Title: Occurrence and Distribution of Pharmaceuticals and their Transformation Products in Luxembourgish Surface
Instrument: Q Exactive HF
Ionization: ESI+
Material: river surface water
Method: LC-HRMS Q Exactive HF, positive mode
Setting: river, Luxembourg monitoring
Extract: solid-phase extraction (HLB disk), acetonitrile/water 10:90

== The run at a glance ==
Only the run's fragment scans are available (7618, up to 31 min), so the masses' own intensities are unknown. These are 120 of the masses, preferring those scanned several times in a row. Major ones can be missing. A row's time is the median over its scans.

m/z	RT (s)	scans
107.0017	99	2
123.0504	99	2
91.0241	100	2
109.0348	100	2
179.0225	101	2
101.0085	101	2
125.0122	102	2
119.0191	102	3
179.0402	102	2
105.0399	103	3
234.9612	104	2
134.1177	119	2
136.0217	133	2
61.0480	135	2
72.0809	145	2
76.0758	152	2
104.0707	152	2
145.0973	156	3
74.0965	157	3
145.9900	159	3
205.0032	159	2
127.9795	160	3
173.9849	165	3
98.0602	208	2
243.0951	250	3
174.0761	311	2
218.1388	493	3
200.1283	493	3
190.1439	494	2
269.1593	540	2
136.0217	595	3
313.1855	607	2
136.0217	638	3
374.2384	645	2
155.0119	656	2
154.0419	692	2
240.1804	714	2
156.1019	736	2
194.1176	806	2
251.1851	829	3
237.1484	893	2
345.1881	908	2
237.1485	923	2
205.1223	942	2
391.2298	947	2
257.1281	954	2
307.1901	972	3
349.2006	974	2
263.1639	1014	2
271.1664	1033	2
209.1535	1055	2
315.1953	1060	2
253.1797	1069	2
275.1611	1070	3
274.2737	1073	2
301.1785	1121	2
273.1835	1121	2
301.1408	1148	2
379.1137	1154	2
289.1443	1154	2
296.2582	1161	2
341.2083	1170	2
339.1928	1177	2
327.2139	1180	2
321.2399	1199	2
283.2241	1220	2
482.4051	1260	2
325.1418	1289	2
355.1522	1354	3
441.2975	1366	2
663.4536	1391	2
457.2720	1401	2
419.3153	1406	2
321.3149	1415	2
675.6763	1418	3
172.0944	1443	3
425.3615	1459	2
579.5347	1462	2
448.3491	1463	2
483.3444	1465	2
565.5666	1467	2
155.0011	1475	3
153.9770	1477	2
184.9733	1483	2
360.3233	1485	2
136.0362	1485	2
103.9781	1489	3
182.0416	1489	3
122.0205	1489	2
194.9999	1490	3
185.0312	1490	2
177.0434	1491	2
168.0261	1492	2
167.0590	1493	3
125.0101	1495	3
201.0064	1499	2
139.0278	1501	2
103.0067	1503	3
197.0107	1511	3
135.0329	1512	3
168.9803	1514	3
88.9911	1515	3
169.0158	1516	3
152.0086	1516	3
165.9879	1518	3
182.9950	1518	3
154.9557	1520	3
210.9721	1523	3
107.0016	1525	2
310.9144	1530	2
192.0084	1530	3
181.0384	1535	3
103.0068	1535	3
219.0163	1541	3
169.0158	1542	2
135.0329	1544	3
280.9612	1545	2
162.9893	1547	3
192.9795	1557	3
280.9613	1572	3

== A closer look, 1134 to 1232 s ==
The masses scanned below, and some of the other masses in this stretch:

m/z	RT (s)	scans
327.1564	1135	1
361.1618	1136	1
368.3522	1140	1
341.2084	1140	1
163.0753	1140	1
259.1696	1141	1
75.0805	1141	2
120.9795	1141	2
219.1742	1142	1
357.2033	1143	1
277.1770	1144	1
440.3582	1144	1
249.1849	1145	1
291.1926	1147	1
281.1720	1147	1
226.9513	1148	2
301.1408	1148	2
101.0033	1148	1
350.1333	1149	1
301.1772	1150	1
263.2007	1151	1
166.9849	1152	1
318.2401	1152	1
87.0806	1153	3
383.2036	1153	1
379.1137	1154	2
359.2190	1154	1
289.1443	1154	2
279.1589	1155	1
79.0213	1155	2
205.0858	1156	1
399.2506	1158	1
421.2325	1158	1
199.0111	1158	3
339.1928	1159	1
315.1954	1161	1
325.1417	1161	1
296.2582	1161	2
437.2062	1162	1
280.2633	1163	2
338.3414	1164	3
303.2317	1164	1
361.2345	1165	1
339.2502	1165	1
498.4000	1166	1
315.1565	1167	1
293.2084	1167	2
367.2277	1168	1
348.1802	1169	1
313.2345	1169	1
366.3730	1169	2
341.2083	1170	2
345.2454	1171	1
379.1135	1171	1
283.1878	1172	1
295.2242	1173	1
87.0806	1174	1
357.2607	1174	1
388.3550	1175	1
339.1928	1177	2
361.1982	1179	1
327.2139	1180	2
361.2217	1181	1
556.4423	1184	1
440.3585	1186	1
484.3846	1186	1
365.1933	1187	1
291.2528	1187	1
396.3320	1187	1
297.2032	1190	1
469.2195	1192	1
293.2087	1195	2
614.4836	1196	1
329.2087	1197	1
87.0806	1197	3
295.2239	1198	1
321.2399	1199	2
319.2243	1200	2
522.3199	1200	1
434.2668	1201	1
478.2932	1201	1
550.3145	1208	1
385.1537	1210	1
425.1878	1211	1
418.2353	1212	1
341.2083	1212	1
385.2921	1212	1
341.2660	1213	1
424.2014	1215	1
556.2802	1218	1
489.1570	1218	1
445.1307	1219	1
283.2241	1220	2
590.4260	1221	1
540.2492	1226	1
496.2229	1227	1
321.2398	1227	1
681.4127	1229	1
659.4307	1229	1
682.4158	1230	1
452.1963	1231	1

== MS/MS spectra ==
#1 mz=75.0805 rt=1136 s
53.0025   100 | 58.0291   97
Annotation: Ion C4H11O+, likely [M+H]+ of C4H10O; structure open.

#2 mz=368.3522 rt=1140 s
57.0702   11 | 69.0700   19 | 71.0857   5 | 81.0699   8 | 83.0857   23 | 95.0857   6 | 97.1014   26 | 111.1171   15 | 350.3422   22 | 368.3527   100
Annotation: Ion formula C23H46NO2+; adduct and structure open. Class: Fatty Acyls.
Annotated peaks: 57.0702 = C4H9+ | 69.0700 = C5H9+ | 71.0857 = C5H11+ | 81.0699 = C6H9+ | 83.0857 = C6H11+ | 95.0857 = C7H11+ | 97.1014 = C7H13+ | 111.1171 = C8H15+ | 350.3422 = C23H44NO+ | 368.3527 = C23H46NO2+ precursor

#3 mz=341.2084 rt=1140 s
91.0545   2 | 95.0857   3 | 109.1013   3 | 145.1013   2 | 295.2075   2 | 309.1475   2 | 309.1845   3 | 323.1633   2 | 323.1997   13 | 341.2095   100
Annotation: Best ion formula, uncertain: C20H30NaO3+.
Annotated peaks: 91.0545 = C7H7+ | 95.0857 = C7H11+ | 109.1013 = C8H13+ | 145.1013 = C11H13+ | 323.1997 = C20H28NaO2+ | 341.2095 = C20H30NaO3+ precursor

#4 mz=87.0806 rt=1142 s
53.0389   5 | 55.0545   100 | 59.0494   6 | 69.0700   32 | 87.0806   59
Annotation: Ion C5H11O+, likely [M+H]+ of C5H10O; structure open. Class: Organooxygen compounds.
Annotated peaks: 53.0389 = C4H5+ | 55.0545 = C4H7+ | 59.0494 = C3H7O+ | 69.0700 = C5H9+ | 87.0806 = C5H11O+ precursor
Ranked candidates for C5H10O [M+H]+: Pentanal, CCCCC=O (0.06) | 2-Pentanone, CCCC(C)=O (0.05) | Isovaleraldehyde, CC(C)CC=O (0.05) | not listed (0.84)

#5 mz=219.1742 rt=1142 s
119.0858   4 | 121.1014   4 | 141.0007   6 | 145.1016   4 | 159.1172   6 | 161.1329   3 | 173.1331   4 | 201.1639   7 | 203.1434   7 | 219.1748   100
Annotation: Ion formula C15H23O+; adduct and structure open.
Annotated peaks: 119.0858 = C9H11+ | 121.1014 = C9H13+ | 145.1016 = C11H13+ | 159.1172 = C12H15+ | 161.1329 = C12H17+ | 173.1331 = C13H17+ | 201.1639 = C15H21+ | 203.1434 = C14H19O+ | 219.1748 = C15H23O+ precursor

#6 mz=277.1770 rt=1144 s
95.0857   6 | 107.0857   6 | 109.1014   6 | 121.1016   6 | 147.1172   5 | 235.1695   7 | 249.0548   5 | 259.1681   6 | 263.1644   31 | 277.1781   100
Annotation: Best ion formula, uncertain: C15H26NaO3+. A better scan would help confirm this.
Annotated peaks: 95.0857 = C7H11+ | 107.0857 = C8H11+ | 109.1014 = C8H13+ | 121.1016 = C9H13+ | 147.1172 = C11H15+ | 235.1695 = C15H23O2+ | 259.1681 = C15H24NaO2+ | 277.1781 = C15H26NaO3+ precursor

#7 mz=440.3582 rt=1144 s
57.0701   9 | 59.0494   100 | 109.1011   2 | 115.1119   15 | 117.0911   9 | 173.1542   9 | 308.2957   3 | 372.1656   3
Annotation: Ion C22H50NO7+, likely [M+NH4]+ of C22H46O7; structure open. Class: Organooxygen compounds.
Annotated peaks: 57.0701 = C4H9+ | 59.0494 = C3H7O+ | 115.1119 = C7H15O+ | 117.0911 = C6H13O2+ | 173.1542 = C10H21O2+
Ranked candidates for C22H46O7 [M+NH4]+: CCCCOCC(C)OCC(C)OCC(C)OCC(C)OCC(C)OCC(C)O (0.44) | CCCCOC(C)COC(C)COC(C)COC(C)COC(C)COC(C)CO (0.14) | CC(C)COC(C)COC(C)COC(C)COC(C)COC(C)COC(C)CO (0.05) | not listed (0.37)

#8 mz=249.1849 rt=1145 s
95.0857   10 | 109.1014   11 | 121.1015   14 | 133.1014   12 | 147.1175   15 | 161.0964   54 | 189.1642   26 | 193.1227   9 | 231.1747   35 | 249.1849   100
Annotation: Ion formula C16H25O2+; adduct and structure open.
Annotated peaks: 95.0857 = C7H11+ | 109.1014 = C8H13+ | 121.1015 = C9H13+ | 133.1014 = C10H13+ | 147.1175 = C11H15+ | 161.0964 = C11H13O+ | 189.1642 = C14H21+ | 193.1227 = C12H17O2+ | 231.1747 = C16H23O+ | 249.1849 = C16H25O2+ precursor

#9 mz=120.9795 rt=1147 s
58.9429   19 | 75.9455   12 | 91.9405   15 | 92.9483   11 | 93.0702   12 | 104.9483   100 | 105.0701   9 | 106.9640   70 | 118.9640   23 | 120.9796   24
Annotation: Reads as inorganic or metal-containing ion.

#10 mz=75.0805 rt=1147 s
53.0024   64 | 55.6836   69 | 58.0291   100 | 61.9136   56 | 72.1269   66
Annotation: Ion C4H11O+, likely [M+H]+ of C4H10O; structure open.

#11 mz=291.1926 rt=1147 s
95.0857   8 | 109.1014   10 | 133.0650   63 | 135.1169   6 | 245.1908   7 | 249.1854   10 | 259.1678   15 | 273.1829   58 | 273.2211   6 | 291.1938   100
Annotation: Best ion formula, uncertain: C16H28NaO3+.
Annotated peaks: 95.0857 = C7H11+ | 109.1014 = C8H13+ | 133.0650 = C9H9O+ | 135.1169 = C10H15+ | 249.1854 = C16H25O2+ | 259.1678 = C15H24NaO2+ | 273.1829 = C16H26NaO2+ | 291.1938 = C16H28NaO3+ precursor

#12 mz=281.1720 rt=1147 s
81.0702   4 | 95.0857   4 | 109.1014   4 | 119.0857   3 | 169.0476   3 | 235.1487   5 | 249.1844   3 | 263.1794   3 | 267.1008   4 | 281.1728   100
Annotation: Best ion formula, uncertain: C14H26NaO4+. This ion alone may not settle the call.

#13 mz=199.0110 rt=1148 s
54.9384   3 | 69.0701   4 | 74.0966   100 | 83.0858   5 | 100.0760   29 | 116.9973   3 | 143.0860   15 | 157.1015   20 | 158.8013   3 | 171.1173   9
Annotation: Probably not a sample metabolite as such: nickel adduct ion, NiC4H13O5+. A better scan would help confirm this.

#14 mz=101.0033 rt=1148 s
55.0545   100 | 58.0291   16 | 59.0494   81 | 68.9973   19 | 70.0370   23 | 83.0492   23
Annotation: Ion formula C2H6NaOS+; adduct and structure open. This ion alone may not settle the call.

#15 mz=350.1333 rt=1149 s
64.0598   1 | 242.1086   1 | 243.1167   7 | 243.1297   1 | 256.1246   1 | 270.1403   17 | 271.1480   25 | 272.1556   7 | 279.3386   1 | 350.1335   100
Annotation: Ion C17H21FN3O2S+, likely [M+H]+ of C17H20FN3O2S; structure open.
Annotated peaks: 243.1167 = C11H19N2O2S+ | 256.1246 = C15H15FN3+ | 270.1403 = C16H17FN3+ | 271.1480 = C16H18FN3+• | 272.1556 = C16H19FN3+ | 350.1335 = C17H21FN3O2S+ precursor
Ranked candidates for C17H20FN3O2S [M+H]+: C=Cc1c(-c2ccc(F)cc2)nc(N(C)S(C)(=O)=O)nc1C(C)C (0.27) | not listed (0.73)

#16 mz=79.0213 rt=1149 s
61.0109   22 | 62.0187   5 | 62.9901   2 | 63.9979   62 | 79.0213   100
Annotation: Best structure, with high confidence: Dimethyl sulfoxide, C[S+](C)[O-] (C2H6OS, [M+H]+).
Annotated peaks: 61.0109 = C2H5S+ | 79.0213 = C2H7OS+ precursor
Ranked candidates for C2H6OS [M+H]+: Dimethyl sulfoxide, C[S+](C)[O-] (0.90) | not listed (0.10)

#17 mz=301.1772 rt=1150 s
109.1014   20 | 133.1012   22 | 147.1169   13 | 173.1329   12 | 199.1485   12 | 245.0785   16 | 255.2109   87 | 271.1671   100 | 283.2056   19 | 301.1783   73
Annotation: Neutral losses: CH2O to 271.1671. By mass alone: 173.1329 C13H17+, 147.1169 C11H15+, 133.1012 C10H13+, 109.1014 C8H13+.

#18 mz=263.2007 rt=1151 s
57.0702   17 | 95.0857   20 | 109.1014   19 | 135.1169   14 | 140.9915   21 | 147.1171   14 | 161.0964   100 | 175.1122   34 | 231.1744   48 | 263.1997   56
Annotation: Ion formula C17H27O2+; adduct and structure open.
Annotated peaks: 57.0702 = C4H9+ | 95.0857 = C7H11+ | 109.1014 = C8H13+ | 135.1169 = C10H15+ | 147.1171 = C11H15+ | 161.0964 = C11H13O+ | 175.1122 = C12H15O+ | 231.1744 = C16H23O+ | 263.1997 = C17H27O2+ precursor

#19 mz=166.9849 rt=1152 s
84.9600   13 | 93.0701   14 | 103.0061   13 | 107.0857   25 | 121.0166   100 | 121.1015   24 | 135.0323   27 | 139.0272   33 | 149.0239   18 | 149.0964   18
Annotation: Reads as inorganic or metal-containing ion. A better scan would help confirm this.

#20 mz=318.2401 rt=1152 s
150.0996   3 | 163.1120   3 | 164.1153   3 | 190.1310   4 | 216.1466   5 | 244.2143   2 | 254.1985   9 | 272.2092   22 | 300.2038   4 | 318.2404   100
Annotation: Ion formula C18H33NNaO2+; adduct and structure open. This ion alone may not settle the call.

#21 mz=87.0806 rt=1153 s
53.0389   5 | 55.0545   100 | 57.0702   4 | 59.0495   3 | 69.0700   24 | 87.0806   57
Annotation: Ion C5H11O+, likely [M+H]+ of C5H10O; structure open. Class: Organooxygen compounds.
Annotated peaks: 53.0389 = C4H5+ | 55.0545 = C4H7+ | 69.0700 = C5H9+ | 87.0806 = C5H11O+ precursor
Ranked candidates for C5H10O [M+H]+: Pentanal, CCCCC=O (0.06) | 2-Pentanone, CCCC(C)=O (0.05) | Isovaleraldehyde, CC(C)CC=O (0.05) | not listed (0.84)

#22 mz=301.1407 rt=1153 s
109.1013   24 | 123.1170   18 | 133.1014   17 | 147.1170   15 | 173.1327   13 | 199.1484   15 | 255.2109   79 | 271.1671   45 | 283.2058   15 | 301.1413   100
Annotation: Ion C16H22NaO4+, likely [M+Na]+ of C16H22O4; structure open.
Annotated peaks: 109.1013 = C8H13+ | 123.1170 = C9H15+ | 133.1014 = C10H13+ | 147.1170 = C11H15+ | 173.1327 = C13H17+ | 199.1484 = C15H19+ | 301.1413 = C16H22NaO4+ precursor

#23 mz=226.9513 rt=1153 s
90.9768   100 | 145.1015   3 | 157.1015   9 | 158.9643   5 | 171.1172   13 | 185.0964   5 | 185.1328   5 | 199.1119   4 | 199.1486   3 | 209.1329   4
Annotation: Reads as salt cluster ion.

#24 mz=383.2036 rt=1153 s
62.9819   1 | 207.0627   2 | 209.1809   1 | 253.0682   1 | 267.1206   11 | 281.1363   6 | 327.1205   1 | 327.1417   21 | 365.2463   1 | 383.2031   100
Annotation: [M+Na]+ of C18H32O7, probably Tributyl citrate, CCCCOC(=O)CC(O)(CC(=O)OCCCC)C(=O)OCCCC. Class: Carboxylic acids and derivatives.
Annotated peaks: 207.0627 = C9H12NaO4+ | 253.0682 = C10H14NaO6+ | 267.1206 = C12H20NaO5+ | 281.1363 = C13H22NaO5+ | 327.1417 = C14H24NaO7+ | 383.2031 = C18H32NaO7+ precursor
Ranked candidates for C18H32O7 [M+Na]+: Tributyl citrate, CCCCOC(=O)CC(O)(CC(=O)OCCCC)C(=O)OCCCC (0.86) | tris(2-methylpropyl) 2-hydroxypropane-1,2,3-tricarboxylate, CC(C)COC(=O)CC(O)(CC(=O)OCC(C)C)C(=O)OCC(C)C (0.06) | not listed (0.08)

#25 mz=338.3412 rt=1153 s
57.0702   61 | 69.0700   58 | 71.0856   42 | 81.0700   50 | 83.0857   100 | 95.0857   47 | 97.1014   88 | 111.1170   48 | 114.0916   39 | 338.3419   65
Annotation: Ion C22H44NO+, likely [M+H]+ of C22H43NO; structure open. Class: Fatty Acyls.
Annotated peaks: 57.0702 = C4H9+ | 69.0700 = C5H9+ | 71.0856 = C5H11+ | 81.0700 = C6H9+ | 83.0857 = C6H11+ | 95.0857 = C7H11+ | 97.1014 = C7H13+ | 111.1170 = C8H15+ | 114.0916 = C6H12NO+ | 338.3419 = C22H44NO+ precursor

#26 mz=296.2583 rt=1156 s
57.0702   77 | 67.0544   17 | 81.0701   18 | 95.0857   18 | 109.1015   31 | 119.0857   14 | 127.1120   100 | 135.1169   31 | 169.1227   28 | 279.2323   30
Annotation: Ion formula C18H34NO2+; adduct and structure open.
Annotated peaks: 57.0702 = C4H9+ | 67.0544 = C5H7+ | 81.0701 = C6H9+ | 95.0857 = C7H11+ | 109.1015 = C8H13+ | 119.0857 = C9H11+ | 127.1120 = C8H15O+ | 135.1169 = C10H15+ | 169.1227 = C10H17O2+ | 279.2323 = C18H31O2+

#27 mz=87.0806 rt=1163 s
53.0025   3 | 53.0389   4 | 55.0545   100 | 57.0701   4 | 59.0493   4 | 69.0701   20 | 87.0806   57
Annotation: Ion C5H11O+, likely [M+H]+ of C5H10O; structure open. Class: Organooxygen compounds.
Annotated peaks: 53.0389 = C4H5+ | 55.0545 = C4H7+ | 59.0493 = C3H7O+ | 69.0701 = C5H9+ | 87.0806 = C5H11O+ precursor
Ranked candidates for C5H10O [M+H]+: Pentanal, CCCCC=O (0.06) | 2-Pentanone, CCCC(C)=O (0.05) | Isovaleraldehyde, CC(C)CC=O (0.05) | not listed (0.84)

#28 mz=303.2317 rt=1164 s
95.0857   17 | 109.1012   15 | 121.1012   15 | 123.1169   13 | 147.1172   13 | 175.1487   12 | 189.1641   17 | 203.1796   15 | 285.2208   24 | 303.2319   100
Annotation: Ion formula C20H31O2+; adduct and structure open.
Annotated peaks: 95.0857 = C7H11+ | 109.1012 = C8H13+ | 121.1012 = C9H13+ | 123.1169 = C9H15+ | 147.1172 = C11H15+ | 175.1487 = C13H19+ | 189.1641 = C14H21+ | 203.1796 = C15H23+ | 285.2208 = C20H29O+ | 303.2319 = C20H31O2+ precursor

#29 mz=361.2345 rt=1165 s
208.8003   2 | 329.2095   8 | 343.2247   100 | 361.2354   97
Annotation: Ion C20H34NaO4+, likely [M+Na]+ of C20H34O4; structure open.
Annotated peaks: 329.2095 = C19H30NaO3+ | 343.2247 = C20H32NaO3+ | 361.2354 = C20H34NaO4+ precursor

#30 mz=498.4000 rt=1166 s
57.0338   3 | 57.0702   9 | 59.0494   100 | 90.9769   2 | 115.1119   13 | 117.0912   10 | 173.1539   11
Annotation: Ion C25H56NO8+, likely [M+NH4]+ of C25H52O8; structure open. Class: Organooxygen compounds.
Annotated peaks: 57.0702 = C4H9+ | 59.0494 = C3H7O+ | 115.1119 = C7H15O+ | 117.0912 = C6H13O2+ | 173.1539 = C10H21O2+
Ranked candidates for C25H52O8 [M+NH4]+: CCCCOCC(C)OCC(C)OCC(C)OCC(C)OCC(C)OCC(C)OCC(C)O (0.36) | CCCCOC(C)COC(C)COC(C)COC(C)COC(C)COC(C)COC(C)CO (0.07) | CCC(C)OCC(C)OCC(C)OCC(C)OCC(C)OCC(C)OCC(C)OCC(C)O (0.05) | CC(C)COC(C)COC(C)COC(C)COC(C)COC(C)COC(C)COC(C)CO (0.04) | not listed (0.48)

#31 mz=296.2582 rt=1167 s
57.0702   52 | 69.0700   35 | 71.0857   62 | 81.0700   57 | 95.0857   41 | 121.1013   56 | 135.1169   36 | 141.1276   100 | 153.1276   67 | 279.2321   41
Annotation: Ion formula C18H34NO2+; adduct and structure open.
Annotated peaks: 57.0702 = C4H9+ | 69.0700 = C5H9+ | 71.0857 = C5H11+ | 81.0700 = C6H9+ | 95.0857 = C7H11+ | 121.1013 = C9H13+ | 135.1169 = C10H15+ | 141.1276 = C9H17O+ | 153.1276 = C10H17O+ | 279.2321 = C18H31O2+

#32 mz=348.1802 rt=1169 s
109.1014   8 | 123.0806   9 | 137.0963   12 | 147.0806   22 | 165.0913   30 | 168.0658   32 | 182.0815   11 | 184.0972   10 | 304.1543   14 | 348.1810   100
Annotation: Best ion formula, uncertain: C19H26NO5+.
Annotated peaks: 109.1014 = C8H13+ | 123.0806 = C8H11O+ | 137.0963 = C9H13O+ | 147.0806 = C10H11O+ | 165.0913 = C10H13O2+ | 168.0658 = C8H10NO3+ | 182.0815 = C9H12NO3+ | 184.0972 = C9H14NO3+ | 304.1543 = C17H22NO4+ | 348.1810 = C19H26NO5+ precursor

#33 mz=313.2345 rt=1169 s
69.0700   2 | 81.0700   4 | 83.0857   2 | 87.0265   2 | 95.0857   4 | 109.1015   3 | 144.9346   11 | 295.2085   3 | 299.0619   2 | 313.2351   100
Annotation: Ion C16H34NaO4+, likely [M+Na]+ of C16H34O4; structure open. Class: Organooxygen compounds. This ion alone may not settle the call.
Annotated peaks: 69.0700 = C5H9+ | 81.0700 = C6H9+ | 83.0857 = C6H11+ | 95.0857 = C7H11+ | 109.1015 = C8H13+ | 313.2351 = C16H34NaO4+ precursor

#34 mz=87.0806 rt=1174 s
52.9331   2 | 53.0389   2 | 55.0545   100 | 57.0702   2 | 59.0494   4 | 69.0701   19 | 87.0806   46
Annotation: Ion C5H11O+, likely [M+H]+ of C5H10O; structure open. Class: Organooxygen compounds.
Annotated peaks: 55.0545 = C4H7+ | 59.0494 = C3H7O+ | 69.0701 = C5H9+ | 87.0806 = C5H11O+ precursor
Ranked candidates for C5H10O [M+H]+: Pentanal, CCCCC=O (0.06) | 2-Pentanone, CCCC(C)=O (0.05) | Isovaleraldehyde, CC(C)CC=O (0.05) | not listed (0.84)

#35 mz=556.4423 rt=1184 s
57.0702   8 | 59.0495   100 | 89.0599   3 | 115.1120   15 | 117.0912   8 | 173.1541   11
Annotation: Ion C28H62NO9+, likely [M+NH4]+ of C28H58O9; structure open. Class: Organooxygen compounds.
Annotated peaks: 57.0702 = C4H9+ | 59.0495 = C3H7O+ | 115.1120 = C7H15O+ | 117.0912 = C6H13O2+ | 173.1541 = C10H21O2+
Ranked candidates for C28H58O9 [M+NH4]+: CCCCOCC(C)OCC(C)OCC(C)OCC(C)OCC(C)OCC(C)OCC(C)OCC(C)O (0.49) | CCCCOC(C)COC(C)COC(C)COC(C)COC(C)COC(C)COC(C)COC(C)CO (0.08) | not listed (0.43)

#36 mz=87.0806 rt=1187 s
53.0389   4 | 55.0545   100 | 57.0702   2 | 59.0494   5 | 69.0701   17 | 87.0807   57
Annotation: Ion C5H11O+, likely [M+H]+ of C5H10O; structure open. Class: Organooxygen compounds.
Annotated peaks: 53.0389 = C4H5+ | 55.0545 = C4H7+ | 59.0494 = C3H7O+ | 69.0701 = C5H9+ | 87.0807 = C5H11O+ precursor
Ranked candidates for C5H10O [M+H]+: Pentanal, CCCCC=O (0.06) | 2-Pentanone, CCCC(C)=O (0.05) | Isovaleraldehyde, CC(C)CC=O (0.05) | not listed (0.84)

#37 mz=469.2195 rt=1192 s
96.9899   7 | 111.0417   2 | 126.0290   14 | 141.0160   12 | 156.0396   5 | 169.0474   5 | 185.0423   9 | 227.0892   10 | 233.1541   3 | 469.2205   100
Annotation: Ion C25H34NaO7+, likely [M+Na]+ of C25H34O7; structure open.
Annotated peaks: 96.9899 = C2H2NaO3+ | 111.0417 = C4H8NaO2+ | 141.0160 = C4H6NaO4+ | 169.0474 = C6H10NaO4+ | 185.0423 = C6H10NaO5+ | 227.0892 = C9H16NaO5+ | 233.1541 = C15H21O2+ | 469.2205 = C25H34NaO7+ precursor

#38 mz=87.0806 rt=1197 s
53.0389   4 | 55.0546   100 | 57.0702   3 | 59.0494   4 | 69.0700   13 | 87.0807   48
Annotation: Ion C5H11O+, likely [M+H]+ of C5H10O; structure open. Class: Organooxygen compounds.
Annotated peaks: 55.0546 = C4H7+ | 69.0700 = C5H9+ | 87.0807 = C5H11O+ precursor
Ranked candidates for C5H10O [M+H]+: Pentanal, CCCCC=O (0.06) | 2-Pentanone, CCCC(C)=O (0.05) | Isovaleraldehyde, CC(C)CC=O (0.05) | not listed (0.84)

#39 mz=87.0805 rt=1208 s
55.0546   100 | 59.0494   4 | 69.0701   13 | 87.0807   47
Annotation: Ion C5H11O+, likely [M+H]+ of C5H10O; structure open. Class: Organooxygen compounds.
Annotated peaks: 55.0546 = C4H7+ | 59.0494 = C3H7O+ | 69.0701 = C5H9+ | 87.0807 = C5H11O+ precursor
Ranked candidates for C5H10O [M+H]+: Pentanal, CCCCC=O (0.06) | 2-Pentanone, CCCC(C)=O (0.05) | Isovaleraldehyde, CC(C)CC=O (0.05) | not listed (0.84)

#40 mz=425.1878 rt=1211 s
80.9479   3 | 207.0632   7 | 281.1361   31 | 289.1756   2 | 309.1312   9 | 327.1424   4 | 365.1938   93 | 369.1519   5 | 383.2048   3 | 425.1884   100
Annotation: Tentative formulas, best first: C15H29N4O10+ 0.16.

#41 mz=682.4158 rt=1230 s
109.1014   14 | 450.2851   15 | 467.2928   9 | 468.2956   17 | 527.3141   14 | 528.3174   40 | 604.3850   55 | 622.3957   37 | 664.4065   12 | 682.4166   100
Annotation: Ion formula C42H58NaO6+; adduct and structure open. What was isolated is the M+1 isotope of that ion.

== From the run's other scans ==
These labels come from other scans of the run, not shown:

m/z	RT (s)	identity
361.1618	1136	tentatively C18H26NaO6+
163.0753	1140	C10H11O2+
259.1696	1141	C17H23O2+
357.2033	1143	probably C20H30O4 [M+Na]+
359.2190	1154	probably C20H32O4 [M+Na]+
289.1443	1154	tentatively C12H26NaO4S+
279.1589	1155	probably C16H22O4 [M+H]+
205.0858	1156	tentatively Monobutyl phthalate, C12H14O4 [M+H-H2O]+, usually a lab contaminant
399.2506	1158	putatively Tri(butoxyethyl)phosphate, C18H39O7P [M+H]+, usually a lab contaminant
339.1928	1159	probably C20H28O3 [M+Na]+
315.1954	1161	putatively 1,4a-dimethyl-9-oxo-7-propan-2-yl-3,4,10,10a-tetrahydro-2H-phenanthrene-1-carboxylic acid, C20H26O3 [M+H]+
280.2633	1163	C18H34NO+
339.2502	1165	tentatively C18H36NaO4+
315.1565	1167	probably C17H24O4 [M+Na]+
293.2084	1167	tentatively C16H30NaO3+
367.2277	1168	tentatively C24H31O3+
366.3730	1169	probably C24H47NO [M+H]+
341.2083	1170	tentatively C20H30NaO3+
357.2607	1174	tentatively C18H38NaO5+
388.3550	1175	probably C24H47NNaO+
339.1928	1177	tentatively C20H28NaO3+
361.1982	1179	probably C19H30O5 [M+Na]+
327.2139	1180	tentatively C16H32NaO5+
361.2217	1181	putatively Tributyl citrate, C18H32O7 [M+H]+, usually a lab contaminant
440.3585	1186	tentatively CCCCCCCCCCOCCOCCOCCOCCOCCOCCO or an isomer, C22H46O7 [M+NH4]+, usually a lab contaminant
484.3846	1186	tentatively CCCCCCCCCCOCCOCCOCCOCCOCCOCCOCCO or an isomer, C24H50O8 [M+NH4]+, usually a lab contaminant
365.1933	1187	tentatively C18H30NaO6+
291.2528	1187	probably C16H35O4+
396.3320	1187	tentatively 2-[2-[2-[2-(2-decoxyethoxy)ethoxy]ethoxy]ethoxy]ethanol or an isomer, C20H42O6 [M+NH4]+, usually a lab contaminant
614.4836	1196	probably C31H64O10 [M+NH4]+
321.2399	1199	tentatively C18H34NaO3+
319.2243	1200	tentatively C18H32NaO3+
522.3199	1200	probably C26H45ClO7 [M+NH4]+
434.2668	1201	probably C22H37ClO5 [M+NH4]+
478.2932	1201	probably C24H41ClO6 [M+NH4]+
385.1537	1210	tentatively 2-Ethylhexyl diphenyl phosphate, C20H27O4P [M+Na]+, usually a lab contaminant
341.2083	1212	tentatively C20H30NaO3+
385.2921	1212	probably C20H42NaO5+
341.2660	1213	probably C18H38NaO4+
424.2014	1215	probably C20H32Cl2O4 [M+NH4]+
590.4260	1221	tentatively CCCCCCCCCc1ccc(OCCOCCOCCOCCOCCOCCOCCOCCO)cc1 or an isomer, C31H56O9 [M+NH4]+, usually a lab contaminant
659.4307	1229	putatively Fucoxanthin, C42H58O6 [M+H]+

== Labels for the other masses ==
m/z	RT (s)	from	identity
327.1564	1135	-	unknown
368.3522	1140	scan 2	C23H46NO2+
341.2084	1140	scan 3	tentatively C20H30NaO3+
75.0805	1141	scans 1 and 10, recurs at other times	probably C4H10O [M+H]+ (perhaps background, or a peak's tail)
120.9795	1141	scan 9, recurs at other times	probably an inorganic or metal-containing ion (perhaps background, or a peak's tail)
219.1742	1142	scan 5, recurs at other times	C15H23O+ (perhaps background, or a peak's tail)
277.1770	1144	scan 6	tentatively C15H26NaO3+
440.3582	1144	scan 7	probably C22H46O7 [M+NH4]+
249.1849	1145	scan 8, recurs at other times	C16H25O2+ (perhaps background, or a peak's tail)
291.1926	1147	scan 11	tentatively C16H28NaO3+
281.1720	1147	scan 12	tentatively C14H26NaO4+
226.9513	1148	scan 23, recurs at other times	probably a salt cluster ion (perhaps background, or a peak's tail)
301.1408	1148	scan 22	probably C16H22O4 [M+Na]+
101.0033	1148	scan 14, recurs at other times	probably C2H6NaOS+ (perhaps background, or a peak's tail)
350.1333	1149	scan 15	probably C17H20FN3O2S [M+H]+
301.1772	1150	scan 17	unknown
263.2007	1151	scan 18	C17H27O2+
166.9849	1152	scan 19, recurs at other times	probably an inorganic or metal-containing ion (perhaps background, or a peak's tail)
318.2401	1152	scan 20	probably C18H33NNaO2+
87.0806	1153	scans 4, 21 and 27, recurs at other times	probably C5H10O [M+H]+ (perhaps background, or a peak's tail)
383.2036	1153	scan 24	likely Tributyl citrate, C18H32O7 [M+Na]+, usually a lab contaminant
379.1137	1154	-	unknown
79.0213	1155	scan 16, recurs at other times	Dimethyl sulfoxide, C2H6OS [M+H]+, usually a lab contaminant (perhaps background, or a peak's tail)
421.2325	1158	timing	probably [M+Na]+ of the molecule that gives 399.2506 (putatively Tri(butoxyethyl)phosphate), usually a lab contaminant
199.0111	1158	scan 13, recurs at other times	probably a nickel adduct ion (perhaps background, or a peak's tail)
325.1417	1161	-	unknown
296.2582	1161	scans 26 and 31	C18H34NO2+
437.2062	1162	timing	probably [M+K]+ of the molecule that gives 399.2506 (putatively Tri(butoxyethyl)phosphate), usually a lab contaminant
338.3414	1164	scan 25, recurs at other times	probably C22H43NO [M+H]+ (perhaps background, or a peak's tail)
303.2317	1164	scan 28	C20H31O2+
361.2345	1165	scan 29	probably C20H34O4 [M+Na]+
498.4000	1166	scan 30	probably C25H52O8 [M+NH4]+
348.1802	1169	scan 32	tentatively C19H26NO5+
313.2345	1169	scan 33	probably C16H34O4 [M+Na]+
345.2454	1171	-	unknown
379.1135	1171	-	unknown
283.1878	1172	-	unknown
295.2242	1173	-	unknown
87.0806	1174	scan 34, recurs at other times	probably C5H10O [M+H]+ (perhaps background, or a peak's tail)
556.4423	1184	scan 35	probably C28H58O9 [M+NH4]+, in a PEG-type series, so probably a contaminant
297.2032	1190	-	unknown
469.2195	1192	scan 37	probably C25H34O7 [M+Na]+
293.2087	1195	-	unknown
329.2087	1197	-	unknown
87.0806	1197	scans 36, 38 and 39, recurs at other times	probably C5H10O [M+H]+ (perhaps background, or a peak's tail)
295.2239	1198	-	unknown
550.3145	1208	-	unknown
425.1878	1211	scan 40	unknown
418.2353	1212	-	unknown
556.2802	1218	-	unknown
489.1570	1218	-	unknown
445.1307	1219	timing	probably [M+K]+ of the molecule that gives 424.2014 (C20H32Cl2O4)
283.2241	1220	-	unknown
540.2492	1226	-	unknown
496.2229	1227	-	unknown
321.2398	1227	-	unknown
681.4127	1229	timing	probably [M+Na]+ of the molecule that gives 659.4307 (putatively Fucoxanthin)
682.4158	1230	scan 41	perhaps an isotope peak of C42H58NaO6+
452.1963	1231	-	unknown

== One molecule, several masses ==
- At 1158 s, 3 masses probably come from one molecule, putatively Tri(butoxyethyl)phosphate (C18H39O7P), usually a lab contaminant: 399.2506 [M+H]+, 421.2325 [M+Na]+ and 437.2062 [M+K]+.
- At 1215 s, 2 masses probably come from one molecule, C20H32Cl2O4: 424.2014 [M+NH4]+ and 445.1307 [M+K]+.
- At 1229 s, 2 masses probably come from one molecule, putatively Fucoxanthin (C42H58O6): 659.4307 [M+H]+ and 681.4127 [M+Na]+.